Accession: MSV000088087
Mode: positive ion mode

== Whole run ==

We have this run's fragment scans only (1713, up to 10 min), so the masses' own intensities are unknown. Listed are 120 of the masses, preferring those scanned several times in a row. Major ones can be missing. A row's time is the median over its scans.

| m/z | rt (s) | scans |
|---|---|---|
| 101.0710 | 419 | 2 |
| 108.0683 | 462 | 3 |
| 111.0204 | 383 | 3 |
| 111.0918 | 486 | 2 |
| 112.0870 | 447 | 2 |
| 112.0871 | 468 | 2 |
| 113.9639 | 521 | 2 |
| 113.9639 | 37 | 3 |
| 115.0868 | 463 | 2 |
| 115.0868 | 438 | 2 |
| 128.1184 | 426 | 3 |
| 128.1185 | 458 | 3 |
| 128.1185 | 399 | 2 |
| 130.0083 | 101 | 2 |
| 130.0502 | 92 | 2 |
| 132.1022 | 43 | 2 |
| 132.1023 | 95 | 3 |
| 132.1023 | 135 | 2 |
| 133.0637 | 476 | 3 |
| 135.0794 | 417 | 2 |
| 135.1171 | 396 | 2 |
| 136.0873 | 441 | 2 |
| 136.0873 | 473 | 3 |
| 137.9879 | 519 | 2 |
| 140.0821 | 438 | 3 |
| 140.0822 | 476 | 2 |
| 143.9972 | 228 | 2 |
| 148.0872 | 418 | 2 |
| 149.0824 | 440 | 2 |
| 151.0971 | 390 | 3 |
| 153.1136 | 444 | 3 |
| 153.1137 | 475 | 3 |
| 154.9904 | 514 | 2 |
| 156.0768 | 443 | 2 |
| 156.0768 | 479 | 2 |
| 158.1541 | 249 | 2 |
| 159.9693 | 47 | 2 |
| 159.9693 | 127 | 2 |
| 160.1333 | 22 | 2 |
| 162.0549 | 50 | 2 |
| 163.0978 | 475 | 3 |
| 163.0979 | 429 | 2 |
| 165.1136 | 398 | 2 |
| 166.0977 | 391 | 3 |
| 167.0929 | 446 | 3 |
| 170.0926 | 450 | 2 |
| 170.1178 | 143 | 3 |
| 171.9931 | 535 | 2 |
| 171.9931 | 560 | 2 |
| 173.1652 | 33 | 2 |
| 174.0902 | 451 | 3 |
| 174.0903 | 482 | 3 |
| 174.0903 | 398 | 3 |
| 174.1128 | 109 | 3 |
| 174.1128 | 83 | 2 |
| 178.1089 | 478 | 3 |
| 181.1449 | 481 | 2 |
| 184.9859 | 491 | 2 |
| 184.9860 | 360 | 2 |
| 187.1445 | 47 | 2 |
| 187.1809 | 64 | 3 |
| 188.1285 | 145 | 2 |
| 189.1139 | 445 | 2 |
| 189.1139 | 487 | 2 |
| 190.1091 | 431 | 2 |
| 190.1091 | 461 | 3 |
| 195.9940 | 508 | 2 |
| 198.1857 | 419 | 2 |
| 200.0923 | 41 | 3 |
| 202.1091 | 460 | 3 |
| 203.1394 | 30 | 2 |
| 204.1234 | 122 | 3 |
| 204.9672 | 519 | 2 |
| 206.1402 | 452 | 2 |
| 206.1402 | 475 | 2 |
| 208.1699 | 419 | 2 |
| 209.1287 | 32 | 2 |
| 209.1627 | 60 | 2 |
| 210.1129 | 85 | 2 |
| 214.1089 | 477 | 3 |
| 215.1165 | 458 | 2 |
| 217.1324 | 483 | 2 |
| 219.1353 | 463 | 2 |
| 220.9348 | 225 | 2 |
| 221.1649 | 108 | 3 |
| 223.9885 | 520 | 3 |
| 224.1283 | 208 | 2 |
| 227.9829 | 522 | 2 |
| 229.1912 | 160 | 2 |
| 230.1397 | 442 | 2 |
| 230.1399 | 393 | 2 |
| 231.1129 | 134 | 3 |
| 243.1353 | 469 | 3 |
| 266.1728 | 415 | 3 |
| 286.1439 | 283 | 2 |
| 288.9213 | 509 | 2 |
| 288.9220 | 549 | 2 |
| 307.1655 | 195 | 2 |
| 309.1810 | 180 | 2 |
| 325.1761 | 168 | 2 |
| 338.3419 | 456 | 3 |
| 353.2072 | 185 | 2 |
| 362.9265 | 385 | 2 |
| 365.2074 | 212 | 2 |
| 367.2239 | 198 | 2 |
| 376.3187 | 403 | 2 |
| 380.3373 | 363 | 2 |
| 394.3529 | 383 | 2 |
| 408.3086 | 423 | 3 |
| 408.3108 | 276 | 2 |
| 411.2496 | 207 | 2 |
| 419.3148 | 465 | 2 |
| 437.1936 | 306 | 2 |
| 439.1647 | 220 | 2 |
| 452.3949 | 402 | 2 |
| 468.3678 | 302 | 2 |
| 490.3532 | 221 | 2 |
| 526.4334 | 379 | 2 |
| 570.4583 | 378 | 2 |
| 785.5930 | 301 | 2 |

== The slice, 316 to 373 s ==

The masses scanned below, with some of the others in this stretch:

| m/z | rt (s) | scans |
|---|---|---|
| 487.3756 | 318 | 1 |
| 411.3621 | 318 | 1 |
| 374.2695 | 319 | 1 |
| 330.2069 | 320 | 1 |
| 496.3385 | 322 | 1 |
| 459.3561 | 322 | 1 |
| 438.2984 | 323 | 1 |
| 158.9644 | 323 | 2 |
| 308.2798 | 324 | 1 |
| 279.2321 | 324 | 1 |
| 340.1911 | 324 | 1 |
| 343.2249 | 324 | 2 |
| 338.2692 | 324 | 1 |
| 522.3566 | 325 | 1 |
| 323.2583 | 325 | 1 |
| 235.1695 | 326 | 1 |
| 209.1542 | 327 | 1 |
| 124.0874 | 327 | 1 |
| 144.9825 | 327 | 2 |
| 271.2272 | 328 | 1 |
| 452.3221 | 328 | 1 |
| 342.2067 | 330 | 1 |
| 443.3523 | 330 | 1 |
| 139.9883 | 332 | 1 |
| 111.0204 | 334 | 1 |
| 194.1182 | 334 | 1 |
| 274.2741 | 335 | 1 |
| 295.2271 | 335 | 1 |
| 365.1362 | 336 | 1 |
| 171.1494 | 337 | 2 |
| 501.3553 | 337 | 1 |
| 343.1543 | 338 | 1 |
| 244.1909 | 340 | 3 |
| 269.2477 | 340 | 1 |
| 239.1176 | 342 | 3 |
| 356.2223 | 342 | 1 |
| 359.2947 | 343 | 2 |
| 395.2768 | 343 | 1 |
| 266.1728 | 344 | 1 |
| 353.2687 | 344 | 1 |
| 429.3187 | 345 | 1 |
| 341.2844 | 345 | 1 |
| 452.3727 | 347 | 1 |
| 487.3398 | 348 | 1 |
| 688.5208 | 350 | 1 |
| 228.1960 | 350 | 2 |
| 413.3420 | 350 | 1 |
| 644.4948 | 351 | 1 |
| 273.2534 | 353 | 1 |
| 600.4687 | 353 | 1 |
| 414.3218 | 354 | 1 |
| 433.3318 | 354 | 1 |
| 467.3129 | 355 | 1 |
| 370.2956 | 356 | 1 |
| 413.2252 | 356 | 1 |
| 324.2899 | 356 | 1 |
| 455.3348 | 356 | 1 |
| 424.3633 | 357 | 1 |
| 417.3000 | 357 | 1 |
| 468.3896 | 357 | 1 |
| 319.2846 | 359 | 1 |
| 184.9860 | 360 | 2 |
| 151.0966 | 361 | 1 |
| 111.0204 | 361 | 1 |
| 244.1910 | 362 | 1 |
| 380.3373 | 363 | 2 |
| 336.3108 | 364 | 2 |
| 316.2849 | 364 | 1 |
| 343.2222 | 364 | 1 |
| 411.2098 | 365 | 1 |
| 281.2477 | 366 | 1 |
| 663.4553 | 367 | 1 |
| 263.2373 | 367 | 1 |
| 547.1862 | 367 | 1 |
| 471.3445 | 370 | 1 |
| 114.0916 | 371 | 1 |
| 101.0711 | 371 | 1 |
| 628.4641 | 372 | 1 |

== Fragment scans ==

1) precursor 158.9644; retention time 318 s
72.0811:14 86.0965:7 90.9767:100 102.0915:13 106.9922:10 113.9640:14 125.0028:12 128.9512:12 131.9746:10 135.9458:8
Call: Reads as salt cluster ion. A better scan would help confirm this. Confidence 0.78.

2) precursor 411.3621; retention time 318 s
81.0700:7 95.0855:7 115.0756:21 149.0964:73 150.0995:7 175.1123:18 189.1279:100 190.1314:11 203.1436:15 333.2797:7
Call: [M+H]+ of C29H46O; a weak lead is CC(C)=CCCC(C)CCCC(C)=CCCC1(C)CCc2cc(C)c(C)c(C)c2O1 or something close to it. Confidence 0.51. Likely class: Prenol lipids.
Chance of each structure:
CC(C)=CCCC(C)CCCC(C)=CCCC1(C)CCc2cc(C)c(C)c(C)c2O1 as [M+H]+: 0.09
CC(C)=CCCC(C)CCCC(C)CCCC1(C)CCc2c(C)c(O)c(C)c(C)c2O1 as [M+H-H2O]+: 0.06
CC(C)=CCCC(C)CCCC(C)=CCCC1(C)CCc2c(C)cc(C)c(C)c2O1 as [M+H]+ (in silico): 0.03
not listed: 0.82
Peak assignments:
81.0700 C6H9+
95.0855 C7H11+
149.0964 C10H13O+
175.1123 C12H15O+
189.1279 C13H17O+
203.1436 C14H19O+

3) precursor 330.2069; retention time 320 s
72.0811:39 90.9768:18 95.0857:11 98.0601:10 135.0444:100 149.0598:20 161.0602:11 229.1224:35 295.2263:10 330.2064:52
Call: Tentatively Piperamide-C9:1, O=C(CCCCCCC=Cc1ccc2c(c1)OCO2)N1CCCC1 (C20H27NO3, [M+H]+). Confidence 0.60. Likely class: Benzodioxoles.
Chance of each structure for C20H27NO3 [M+H]+:
Piperamide-C9:1, O=C(CCCCCCC=Cc1ccc2c(c1)OCO2)N1CCCC1: 0.60
CC(C)CNC(=O)C=CCCCC=CCc1ccc2c(c1)OCO2: 0.04
not listed: 0.36
Peak assignments:
72.0811 C4H10N+
95.0857 C7H11+
98.0601 C5H8NO+
135.0444 C8H7O2+ (C12H21NO lost)
149.0598 C9H9O2+ (C11H19NO lost)
161.0602 C10H9O2+ (C10H19NO lost)
229.1224 C15H17O2+ (C5H11NO lost)
330.2064 C20H28NO3+ (precursor)

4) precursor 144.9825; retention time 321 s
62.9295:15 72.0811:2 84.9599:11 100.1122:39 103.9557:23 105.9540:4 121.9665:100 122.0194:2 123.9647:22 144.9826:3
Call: Reads as inorganic or metal-containing ion. Confidence 0.80.

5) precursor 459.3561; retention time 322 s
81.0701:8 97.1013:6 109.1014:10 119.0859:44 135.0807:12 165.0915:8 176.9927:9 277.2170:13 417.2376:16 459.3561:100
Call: By mass alone: 165.0915 C10H13O2+, 135.0807 C9H11O+, 119.0859 C9H11+, 109.1014 C8H13+, 97.1013 C7H13+, 81.0701 C6H9+. Formula: undetermined. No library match.

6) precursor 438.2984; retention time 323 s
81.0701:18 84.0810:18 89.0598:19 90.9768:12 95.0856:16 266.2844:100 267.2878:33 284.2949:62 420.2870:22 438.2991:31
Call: C21H45NO6P+; most likely C21H44NO6P as [M+H]+. No structure assigned. Confidence 0.92.
Chance of each structure for C21H44NO6P [M+H]+:
CCCCCCCCCCCCCC=CCC(N)COP(=O)(O)OCC(O)CO (in silico): 0.09
CCCCCCCCCCCCCCC=CNCCOP(=O)(O)OCC(O)CO (in silico): 0.03
not listed: 0.88
Peak assignments:
81.0701 C6H9+
84.0810 C5H10N+
95.0856 C7H11+
266.2844 C18H36N+ (C3H9O6P lost)
284.2949 C18H38NO+ (C3H7O5P lost)
420.2870 C21H43NO5P+ (H2O lost)
438.2991 C21H45NO6P+ (precursor)

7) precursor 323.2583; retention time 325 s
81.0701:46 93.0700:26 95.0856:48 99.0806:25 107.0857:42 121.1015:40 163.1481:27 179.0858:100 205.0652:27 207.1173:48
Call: Composition C20H35O3+; not identified further. Confidence 1.00.
Peak assignments:
81.0701 C6H9+
93.0700 C7H9+
95.0856 C7H11+
99.0806 C6H11O+
107.0857 C8H11+
121.1015 C9H13+
163.1481 C12H19+ (C8H16O3 lost)

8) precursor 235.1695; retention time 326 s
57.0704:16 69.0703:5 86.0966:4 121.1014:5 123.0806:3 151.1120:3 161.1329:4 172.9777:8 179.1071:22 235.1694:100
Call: Mass differences fit C4H8 to 179.1071. By mass alone: 161.1329 C12H17+, 151.1120 C10H15O+, 123.0806 C8H11O+, 121.1014 C9H13+, 86.0966 C5H12N+, 69.0703 C5H9+, 57.0704 C4H9+. Often a marker: 86.0966 (leucine or isoleucine immonium); isomers are possible. Formula: undetermined. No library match.

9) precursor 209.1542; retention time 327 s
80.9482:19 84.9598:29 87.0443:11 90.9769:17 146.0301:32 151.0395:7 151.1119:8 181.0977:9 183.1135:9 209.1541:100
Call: By mass alone: 151.1119 C10H15O+, 87.0443 C4H7O2+. Formula: undetermined. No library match.

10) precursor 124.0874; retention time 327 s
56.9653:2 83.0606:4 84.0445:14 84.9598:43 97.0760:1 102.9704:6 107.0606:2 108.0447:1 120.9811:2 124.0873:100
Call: Tentative composition C6H10N3+. The call may need more than this one scan.

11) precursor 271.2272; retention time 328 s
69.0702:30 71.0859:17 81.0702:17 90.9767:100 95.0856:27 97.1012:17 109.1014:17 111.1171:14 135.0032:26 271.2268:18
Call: Composition C16H31O3+; not identified further. A better scan would help confirm this. Confidence 0.95.
Chance of each structure for C16H30O3 [M+H]+:
9-Oxohexadecanoic acid, CCCCCCCC(=O)CCCCCCCC(=O)O: 0.20
10-keto palmitic acid, CCCCCCC(=O)CCCCCCCCC(=O)O: 0.04
not listed: 0.76
Peak assignments:
69.0702 C5H9+
71.0859 C5H11+
81.0702 C6H9+ (C10H22O3 lost)
95.0856 C7H11+ (C9H20O3 lost)
97.1012 C7H13+ (C9H18O3 lost)
109.1014 C8H13+ (C8H18O3 lost)
111.1171 C8H15+ (C8H16O3 lost)
271.2268 C16H31O3+ (precursor)

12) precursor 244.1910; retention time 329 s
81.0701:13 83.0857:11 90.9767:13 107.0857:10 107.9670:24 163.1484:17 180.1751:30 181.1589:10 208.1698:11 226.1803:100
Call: C13H26NO3+; most likely C13H25NO3 as [M+H]+. No structure assigned. Confidence 0.94. Likely class: Fatty Acyls.
Chance of each structure for C13H25NO3 [M+H]+:
13-amino-13-oxotridecanoic acid, NC(=O)CCCCCCCCCCCC(=O)O (in silico): 0.21
not listed: 0.79
Peak assignments:
81.0701 C6H9+ (C7H17NO3 lost)
83.0857 C6H11+ (C7H15NO3 lost)
107.0857 C8H11+
163.1484 C12H19+
180.1751 C12H22N+ (CH2O2 + H2O lost)
181.1589 C12H21O+ (CH5NO2 lost)
208.1698 C13H22NO+ (2 H2O lost)
226.1803 C13H24NO2+ (H2O lost)

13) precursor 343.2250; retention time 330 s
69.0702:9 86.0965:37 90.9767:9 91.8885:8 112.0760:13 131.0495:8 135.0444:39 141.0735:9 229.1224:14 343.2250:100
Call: By mass alone: 112.0760 C6H10NO+, 86.0965 C5H12N+, 69.0702 C5H9+. Often a marker: 86.0965 (leucine or isoleucine immonium); isomers are possible. Formula: undetermined. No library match.

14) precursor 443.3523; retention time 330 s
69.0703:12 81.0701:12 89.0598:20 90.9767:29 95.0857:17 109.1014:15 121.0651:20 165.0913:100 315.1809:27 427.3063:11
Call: C29H47O3+; most likely C29H46O3 as [M+H]+. No structure assigned. Confidence 0.79.
Chance of each structure for C29H46O3 [M+H]+:
CC(C)=CCCC(C)=CCCC(C)=CCCC(C)(O)CCc1c(C)c(O)c(C)c(C)c1O: 0.17
CC(C)=CCCC(C)=CCCC(C)=CCCC(C)(O)CCc1c(C)c(C)c(O)c(O)c1C: 0.05
not listed: 0.78
Peak assignments:
69.0703 C5H9+
81.0701 C6H9+
95.0857 C7H11+
109.1014 C8H13+
121.0651 C8H9O+
165.0913 C10H13O2+

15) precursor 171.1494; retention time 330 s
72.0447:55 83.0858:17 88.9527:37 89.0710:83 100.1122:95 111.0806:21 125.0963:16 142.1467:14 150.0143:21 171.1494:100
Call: C9H19N2O+; most likely C9H18N2O as [M+H]+. No structure assigned. Confidence 0.82.
Peak assignments:
72.0447 C3H6NO+ (C6H13N lost)
83.0858 C6H11+ (C3H8N2O lost)
89.0710 C3H9N2O+ (C6H10 lost)
100.1122 C6H14N+ (C3H5NO lost)
111.0806 C7H11O+ (C2H8N2 lost)
125.0963 C8H13O+ (CH6N2 lost)
171.1494 C9H19N2O+ (precursor)

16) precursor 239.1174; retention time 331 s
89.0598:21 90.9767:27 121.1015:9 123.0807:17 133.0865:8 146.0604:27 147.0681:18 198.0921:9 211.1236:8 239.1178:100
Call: Tentative composition C15H15N2O+. A better scan would help confirm this. Confidence 0.69.
Peak assignments:
123.0807 C8H11O+ (C7H4N2 lost)
146.0604 C9H8NO+ (C6H7N lost)
147.0681 C9H9NO+•
198.0921 C13H12NO+ (C2H3N lost)
211.1236 C14H15N2+ (CO lost)
239.1178 C15H15N2O+ (precursor)

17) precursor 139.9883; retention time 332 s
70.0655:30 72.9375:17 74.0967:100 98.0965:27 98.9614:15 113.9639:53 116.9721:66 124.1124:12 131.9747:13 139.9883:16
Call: Reads as inorganic or metal-containing ion. A better scan would help confirm this. Confidence 0.78.

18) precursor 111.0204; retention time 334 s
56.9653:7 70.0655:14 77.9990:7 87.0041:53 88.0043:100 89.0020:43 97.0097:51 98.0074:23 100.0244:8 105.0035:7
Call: Formula: undetermined. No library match.

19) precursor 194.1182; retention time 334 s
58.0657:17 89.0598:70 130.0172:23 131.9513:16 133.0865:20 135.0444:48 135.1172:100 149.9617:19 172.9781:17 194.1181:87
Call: Tentative composition C11H16NO2+. A better scan would help confirm this. Confidence 0.78.
Chance of each structure:
(3-carboxyphenyl)methyl-trimethylazanium, C[N+](C)(C)Cc1cccc(C(=O)O)c1 as [M]+: 0.24
(4-carboxyphenyl)methyl-trimethylazanium, C[N+](C)(C)Cc1ccc(C(=O)O)cc1 as [M]+: 0.13
1,3-Benzodioxolylbutanamine, CCC(N)Cc1ccc2c(c1)OCO2 as [M+H]+: 0.05
not listed: 0.58
Peak assignments:
58.0657 C3H8N+ (C8H8O2 lost)
135.0444 C8H7O2+ (C3H9N lost)
135.1172 C10H15+ (CHNO2 lost)
194.1181 C11H16NO2+ (precursor)

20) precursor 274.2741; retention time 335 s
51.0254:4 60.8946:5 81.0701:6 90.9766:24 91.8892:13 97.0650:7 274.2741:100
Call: Composition C16H36NO2+; not identified further. A better scan would help confirm this.

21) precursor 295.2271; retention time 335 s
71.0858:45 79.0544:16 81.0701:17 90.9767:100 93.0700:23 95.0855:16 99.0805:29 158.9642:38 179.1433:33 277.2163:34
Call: C18H31O3+; most likely C18H30O3 as [M+H]+. No structure assigned. Confidence 0.82.
Peak assignments:
71.0858 C5H11+
79.0544 C6H7+
81.0701 C6H9+
93.0700 C7H9+
95.0855 C7H11+
99.0805 C6H11O+ (C12H20O2 lost)
179.1433 C12H19O+ (C6H12O2 lost)
277.2163 C18H29O2+ (H2O lost)

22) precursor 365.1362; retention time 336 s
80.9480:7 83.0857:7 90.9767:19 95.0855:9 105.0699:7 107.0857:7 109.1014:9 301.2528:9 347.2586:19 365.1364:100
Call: Composition C20H22NaO5+; not identified further. Another ion of the same compound would help confirm this.

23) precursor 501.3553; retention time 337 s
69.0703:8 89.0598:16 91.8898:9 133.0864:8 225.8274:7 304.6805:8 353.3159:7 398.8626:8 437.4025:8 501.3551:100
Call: Composition C29H50NaO5+; not identified further. Another ion of the same compound would help confirm this.

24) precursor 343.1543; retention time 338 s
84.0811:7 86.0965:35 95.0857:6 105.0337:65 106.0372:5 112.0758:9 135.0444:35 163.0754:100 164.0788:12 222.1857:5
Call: By mass alone: 112.0758 C6H10NO+, 95.0857 C7H11+, 86.0965 C5H12N+, 84.0811 C5H10N+. Often a marker: 86.0965 (leucine or isoleucine immonium); isomers are possible. Formula: undetermined. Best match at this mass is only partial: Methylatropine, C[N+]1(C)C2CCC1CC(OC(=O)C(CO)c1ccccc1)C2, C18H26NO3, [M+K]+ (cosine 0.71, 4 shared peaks).

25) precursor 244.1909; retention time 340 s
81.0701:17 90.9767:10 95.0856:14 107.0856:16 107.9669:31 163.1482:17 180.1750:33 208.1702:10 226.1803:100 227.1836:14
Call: C13H26NO3+; most likely C13H25NO3 as [M+H]+. No structure assigned. Confidence 0.94. Likely class: Fatty Acyls.
Chance of each structure for C13H25NO3 [M+H]+:
13-amino-13-oxotridecanoic acid, NC(=O)CCCCCCCCCCCC(=O)O (in silico): 0.21
not listed: 0.79
Peak assignments:
81.0701 C6H9+ (C7H17NO3 lost)
95.0856 C7H11+ (C6H15NO3 lost)
107.0856 C8H11+
163.1482 C12H19+
180.1750 C12H22N+ (CH2O2 + H2O lost)
208.1702 C13H22NO+ (2 H2O lost)
226.1803 C13H24NO2+ (H2O lost)

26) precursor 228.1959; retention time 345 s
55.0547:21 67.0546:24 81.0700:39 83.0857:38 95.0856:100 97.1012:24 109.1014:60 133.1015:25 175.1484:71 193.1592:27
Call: Composition C13H26NO2+; not identified further. Confidence 1.00. Likely class: Fatty Acyls.
Peak assignments:
55.0547 C4H7+ (C9H19NO2 lost)
67.0546 C5H7+ (C8H19NO2 lost)
81.0700 C6H9+ (C7H17NO2 lost)
83.0857 C6H11+ (C7H15NO2 lost)
95.0856 C7H11+ (C6H15NO2 lost)
97.1012 C7H13+ (C6H13NO2 lost)
109.1014 C8H13+ (C5H13NO2 lost)
133.1015 C10H13+
175.1484 C13H19+ (2 H2O + NH3 lost)
193.1592 C13H21O+ (H2O + NH3 lost)

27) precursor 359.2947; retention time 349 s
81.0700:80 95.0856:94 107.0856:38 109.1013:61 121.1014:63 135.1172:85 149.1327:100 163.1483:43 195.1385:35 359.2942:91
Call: Putatively Lithocholic acid (C24H40O3, [M+H-H2O]+): CC(CCC(=O)O)C1CCC2C3CCC4CC(O)CCC4(C)C3CCC12C. Belongs to Lipids and lipid-like molecules / Steroids and steroid derivatives.
Peak assignments:
81.0700 C6H9+
95.0856 C7H11+
107.0856 C8H11+
109.1013 C8H13+
121.1014 C9H13+
135.1172 C10H15+
149.1327 C11H17+
163.1483 C12H19+ (C12H20O2 lost)
195.1385 C12H19O2+ (C12H20 lost)
359.2942 C24H39O2+ (precursor)

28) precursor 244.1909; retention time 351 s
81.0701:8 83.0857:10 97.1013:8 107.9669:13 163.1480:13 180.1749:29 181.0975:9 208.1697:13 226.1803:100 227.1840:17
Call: C13H26NO3+; most likely C13H25NO3 as [M+H]+. No structure assigned. Confidence 0.95. Likely class: Fatty Acyls.
Chance of each structure for C13H25NO3 [M+H]+:
13-amino-13-oxotridecanoic acid, NC(=O)CCCCCCCCCCCC(=O)O (in silico): 0.21
not listed: 0.79
Peak assignments:
81.0701 C6H9+ (C7H17NO3 lost)
83.0857 C6H11+ (C7H15NO3 lost)
97.1013 C7H13+ (C6H13NO3 lost)
163.1480 C12H19+
180.1749 C12H22N+ (CH2O2 + H2O lost)
208.1697 C13H22NO+ (2 H2O lost)
226.1803 C13H24NO2+ (H2O lost)

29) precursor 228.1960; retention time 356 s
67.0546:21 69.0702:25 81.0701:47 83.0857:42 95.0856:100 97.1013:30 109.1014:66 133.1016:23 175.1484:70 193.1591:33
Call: Composition C13H26NO2+; not identified further. Confidence 1.00. Likely class: Fatty Acyls.
Peak assignments:
67.0546 C5H7+ (C8H19NO2 lost)
69.0702 C5H9+ (C8H17NO2 lost)
81.0701 C6H9+ (C7H17NO2 lost)
83.0857 C6H11+ (C7H15NO2 lost)
95.0856 C7H11+ (C6H15NO2 lost)
97.1013 C7H13+ (C6H13NO2 lost)
109.1014 C8H13+ (C5H13NO2 lost)
133.1016 C10H13+
175.1484 C13H19+ (2 H2O + NH3 lost)
193.1591 C13H21O+ (H2O + NH3 lost)

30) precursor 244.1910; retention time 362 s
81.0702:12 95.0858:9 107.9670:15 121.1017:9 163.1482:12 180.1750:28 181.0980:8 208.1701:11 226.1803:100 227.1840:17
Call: C13H26NO3+; most likely C13H25NO3 as [M+H]+. No structure assigned. Confidence 0.95. Likely class: Fatty Acyls.
Chance of each structure for C13H25NO3 [M+H]+:
13-amino-13-oxotridecanoic acid, NC(=O)CCCCCCCCCCCC(=O)O (in silico): 0.13
N-Undecanoylglycine, CCCCCCCCCCC(=O)NCC(=O)O: 0.05
not listed: 0.82
Peak assignments:
81.0702 C6H9+ (C7H17NO3 lost)
95.0858 C7H11+ (C6H15NO3 lost)
121.1017 C9H13+
163.1482 C12H19+
180.1750 C12H22N+ (CH2O2 + H2O lost)
208.1701 C13H22NO+ (2 H2O lost)
226.1803 C13H24NO2+ (H2O lost)

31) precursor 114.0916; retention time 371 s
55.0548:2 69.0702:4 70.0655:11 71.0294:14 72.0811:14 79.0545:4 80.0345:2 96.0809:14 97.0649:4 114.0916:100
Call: Composition C6H12NO+; not identified further. Confidence 1.00.
Peak assignments:
55.0548 C4H7+ (C2H5NO lost)
69.0702 C5H9+ (CH3NO lost)
70.0655 C4H8N+ (C2H4O lost)
72.0811 C4H10N+ (C2H2O lost)
79.0545 C6H7+ (H2O + NH3 lost)
96.0809 C6H10N+ (H2O lost)
97.0649 C6H9O+ (NH3 lost)
114.0916 C6H12NO+ (precursor)

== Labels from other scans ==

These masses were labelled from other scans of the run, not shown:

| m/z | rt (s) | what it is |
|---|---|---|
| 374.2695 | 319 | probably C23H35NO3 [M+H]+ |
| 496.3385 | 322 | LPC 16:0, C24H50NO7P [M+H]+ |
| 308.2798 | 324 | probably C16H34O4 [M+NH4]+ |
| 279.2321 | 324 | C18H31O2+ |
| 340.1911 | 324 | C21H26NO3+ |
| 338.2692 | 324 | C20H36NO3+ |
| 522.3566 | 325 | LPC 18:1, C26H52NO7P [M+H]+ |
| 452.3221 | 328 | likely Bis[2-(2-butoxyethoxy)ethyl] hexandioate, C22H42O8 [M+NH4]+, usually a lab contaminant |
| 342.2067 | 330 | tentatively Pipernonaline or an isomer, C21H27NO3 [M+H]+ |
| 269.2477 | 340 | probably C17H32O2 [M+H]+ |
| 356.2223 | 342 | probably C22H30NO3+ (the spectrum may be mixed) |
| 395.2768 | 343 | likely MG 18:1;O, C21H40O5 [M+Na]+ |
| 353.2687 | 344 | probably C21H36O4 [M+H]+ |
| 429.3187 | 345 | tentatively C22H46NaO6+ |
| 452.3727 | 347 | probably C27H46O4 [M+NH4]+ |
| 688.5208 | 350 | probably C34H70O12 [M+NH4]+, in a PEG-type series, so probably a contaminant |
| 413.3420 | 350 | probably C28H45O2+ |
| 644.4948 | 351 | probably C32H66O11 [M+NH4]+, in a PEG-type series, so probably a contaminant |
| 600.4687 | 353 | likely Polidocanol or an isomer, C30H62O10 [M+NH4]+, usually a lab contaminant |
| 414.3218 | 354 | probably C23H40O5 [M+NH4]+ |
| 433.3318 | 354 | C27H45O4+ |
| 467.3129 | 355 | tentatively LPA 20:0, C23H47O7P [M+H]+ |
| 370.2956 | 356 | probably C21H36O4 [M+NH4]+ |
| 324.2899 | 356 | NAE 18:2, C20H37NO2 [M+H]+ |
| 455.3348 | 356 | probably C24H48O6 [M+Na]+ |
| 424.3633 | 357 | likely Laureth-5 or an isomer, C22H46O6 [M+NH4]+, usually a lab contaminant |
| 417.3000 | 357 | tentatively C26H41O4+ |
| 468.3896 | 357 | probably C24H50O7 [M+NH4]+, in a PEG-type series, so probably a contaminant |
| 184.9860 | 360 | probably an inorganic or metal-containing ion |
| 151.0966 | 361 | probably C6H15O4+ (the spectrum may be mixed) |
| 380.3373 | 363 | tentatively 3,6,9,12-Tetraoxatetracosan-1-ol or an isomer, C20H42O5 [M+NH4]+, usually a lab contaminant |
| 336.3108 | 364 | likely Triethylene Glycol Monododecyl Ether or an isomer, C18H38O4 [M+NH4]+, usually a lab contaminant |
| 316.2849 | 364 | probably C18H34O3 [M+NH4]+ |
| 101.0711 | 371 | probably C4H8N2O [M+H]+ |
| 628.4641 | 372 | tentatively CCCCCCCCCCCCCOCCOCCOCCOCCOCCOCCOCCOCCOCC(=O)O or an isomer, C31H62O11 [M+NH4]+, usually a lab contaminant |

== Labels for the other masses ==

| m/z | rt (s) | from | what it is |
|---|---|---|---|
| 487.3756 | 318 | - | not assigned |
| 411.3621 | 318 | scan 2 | tentatively CC(C)=CCCC(C)CCCC(C)=CCCC1(C)CCc2cc(C)c(C)c(C)c2O1 or an isomer, C29H46O [M+H]+ |
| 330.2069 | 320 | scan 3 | tentatively Piperamide-C9:1, C20H27NO3 [M+H]+ |
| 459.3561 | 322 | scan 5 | not assigned |
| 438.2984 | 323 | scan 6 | probably C21H44NO6P [M+H]+ |
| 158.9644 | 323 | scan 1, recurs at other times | probably a salt cluster ion (perhaps background, or a peak's tail) |
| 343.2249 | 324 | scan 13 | not assigned |
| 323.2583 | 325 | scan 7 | C20H35O3+ |
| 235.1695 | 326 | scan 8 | not assigned |
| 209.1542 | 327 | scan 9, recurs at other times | not assigned (perhaps background, or a peak's tail) |
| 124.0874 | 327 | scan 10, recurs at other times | tentatively C6H10N3+ (perhaps background, or a peak's tail) |
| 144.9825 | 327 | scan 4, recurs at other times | probably an inorganic or metal-containing ion (perhaps background, or a peak's tail) |
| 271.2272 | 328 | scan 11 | probably C16H31O3+ |
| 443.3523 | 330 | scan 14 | probably C29H46O3 [M+H]+ |
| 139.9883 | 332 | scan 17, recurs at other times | probably an inorganic or metal-containing ion (perhaps background, or a peak's tail) |
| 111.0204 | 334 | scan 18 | not assigned |
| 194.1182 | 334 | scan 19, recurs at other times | tentatively C11H16NO2+ (perhaps background, or a peak's tail) |
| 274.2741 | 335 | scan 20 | probably C16H36NO2+ |
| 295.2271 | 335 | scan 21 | probably C18H30O3 [M+H]+ |
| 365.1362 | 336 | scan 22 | probably C20H22NaO5+ |
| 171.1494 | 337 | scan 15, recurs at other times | probably C9H18N2O [M+H]+ (perhaps background, or a peak's tail) |
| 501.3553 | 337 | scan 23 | probably C29H50NaO5+ |
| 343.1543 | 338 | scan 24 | not assigned |
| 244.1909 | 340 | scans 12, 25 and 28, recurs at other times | probably C13H25NO3 [M+H]+ (perhaps background, or a peak's tail) |
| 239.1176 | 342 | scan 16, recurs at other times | tentatively C15H15N2O+ (perhaps background, or a peak's tail) |
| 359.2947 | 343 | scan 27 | putatively Lithocholic acid, C24H40O3 [M+H-H2O]+ |
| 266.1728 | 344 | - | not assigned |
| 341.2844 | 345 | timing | probably [M+H-2H2O]+ of the molecule that gives 359.2947 (putatively Lithocholic acid) |
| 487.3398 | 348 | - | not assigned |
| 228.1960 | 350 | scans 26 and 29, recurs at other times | C13H26NO2+ (perhaps background, or a peak's tail) |
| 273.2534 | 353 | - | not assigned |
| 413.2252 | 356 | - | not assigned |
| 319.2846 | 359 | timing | probably [M+H]+ of the molecule that gives 336.3108 (likely Triethylene Glycol Monododecyl Ether or an isomer), usually a lab contaminant |
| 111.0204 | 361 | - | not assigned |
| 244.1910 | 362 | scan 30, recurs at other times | probably C13H25NO3 [M+H]+ (perhaps background, or a peak's tail) |
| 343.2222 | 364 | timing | probably [M+2Na-H]+ of the molecule that gives 316.2849 (C18H34O3) |
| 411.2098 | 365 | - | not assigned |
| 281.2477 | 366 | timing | probably [M+H-H2O]+ of the molecule that gives 316.2849 (C18H34O3) |
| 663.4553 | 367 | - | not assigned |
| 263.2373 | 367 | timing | probably [M+H-2H2O]+ of the molecule that gives 316.2849 (C18H34O3) |
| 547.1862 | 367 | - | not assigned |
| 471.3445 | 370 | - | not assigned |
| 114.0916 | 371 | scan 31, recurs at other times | C6H12NO+ (perhaps background, or a peak's tail) |

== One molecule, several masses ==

- At 343 s, 2 masses probably come from one molecule, putatively Lithocholic acid (C24H40O3): 359.2947 [M+H-H2O]+ and 341.2844 [M+H-2H2O]+.
- At 364 s, 2 masses probably come from one molecule, likely Triethylene Glycol Monododecyl Ether or an isomer (C18H38O4), usually a lab contaminant: 336.3108 [M+NH4]+ and 319.2846 [M+H]+.
- At 364 s, 4 masses probably come from one molecule, C18H34O3: 316.2849 [M+NH4]+, 281.2477 [M+H-H2O]+, 263.2373 [M+H-2H2O]+ and 343.2222 [M+2Na-H]+.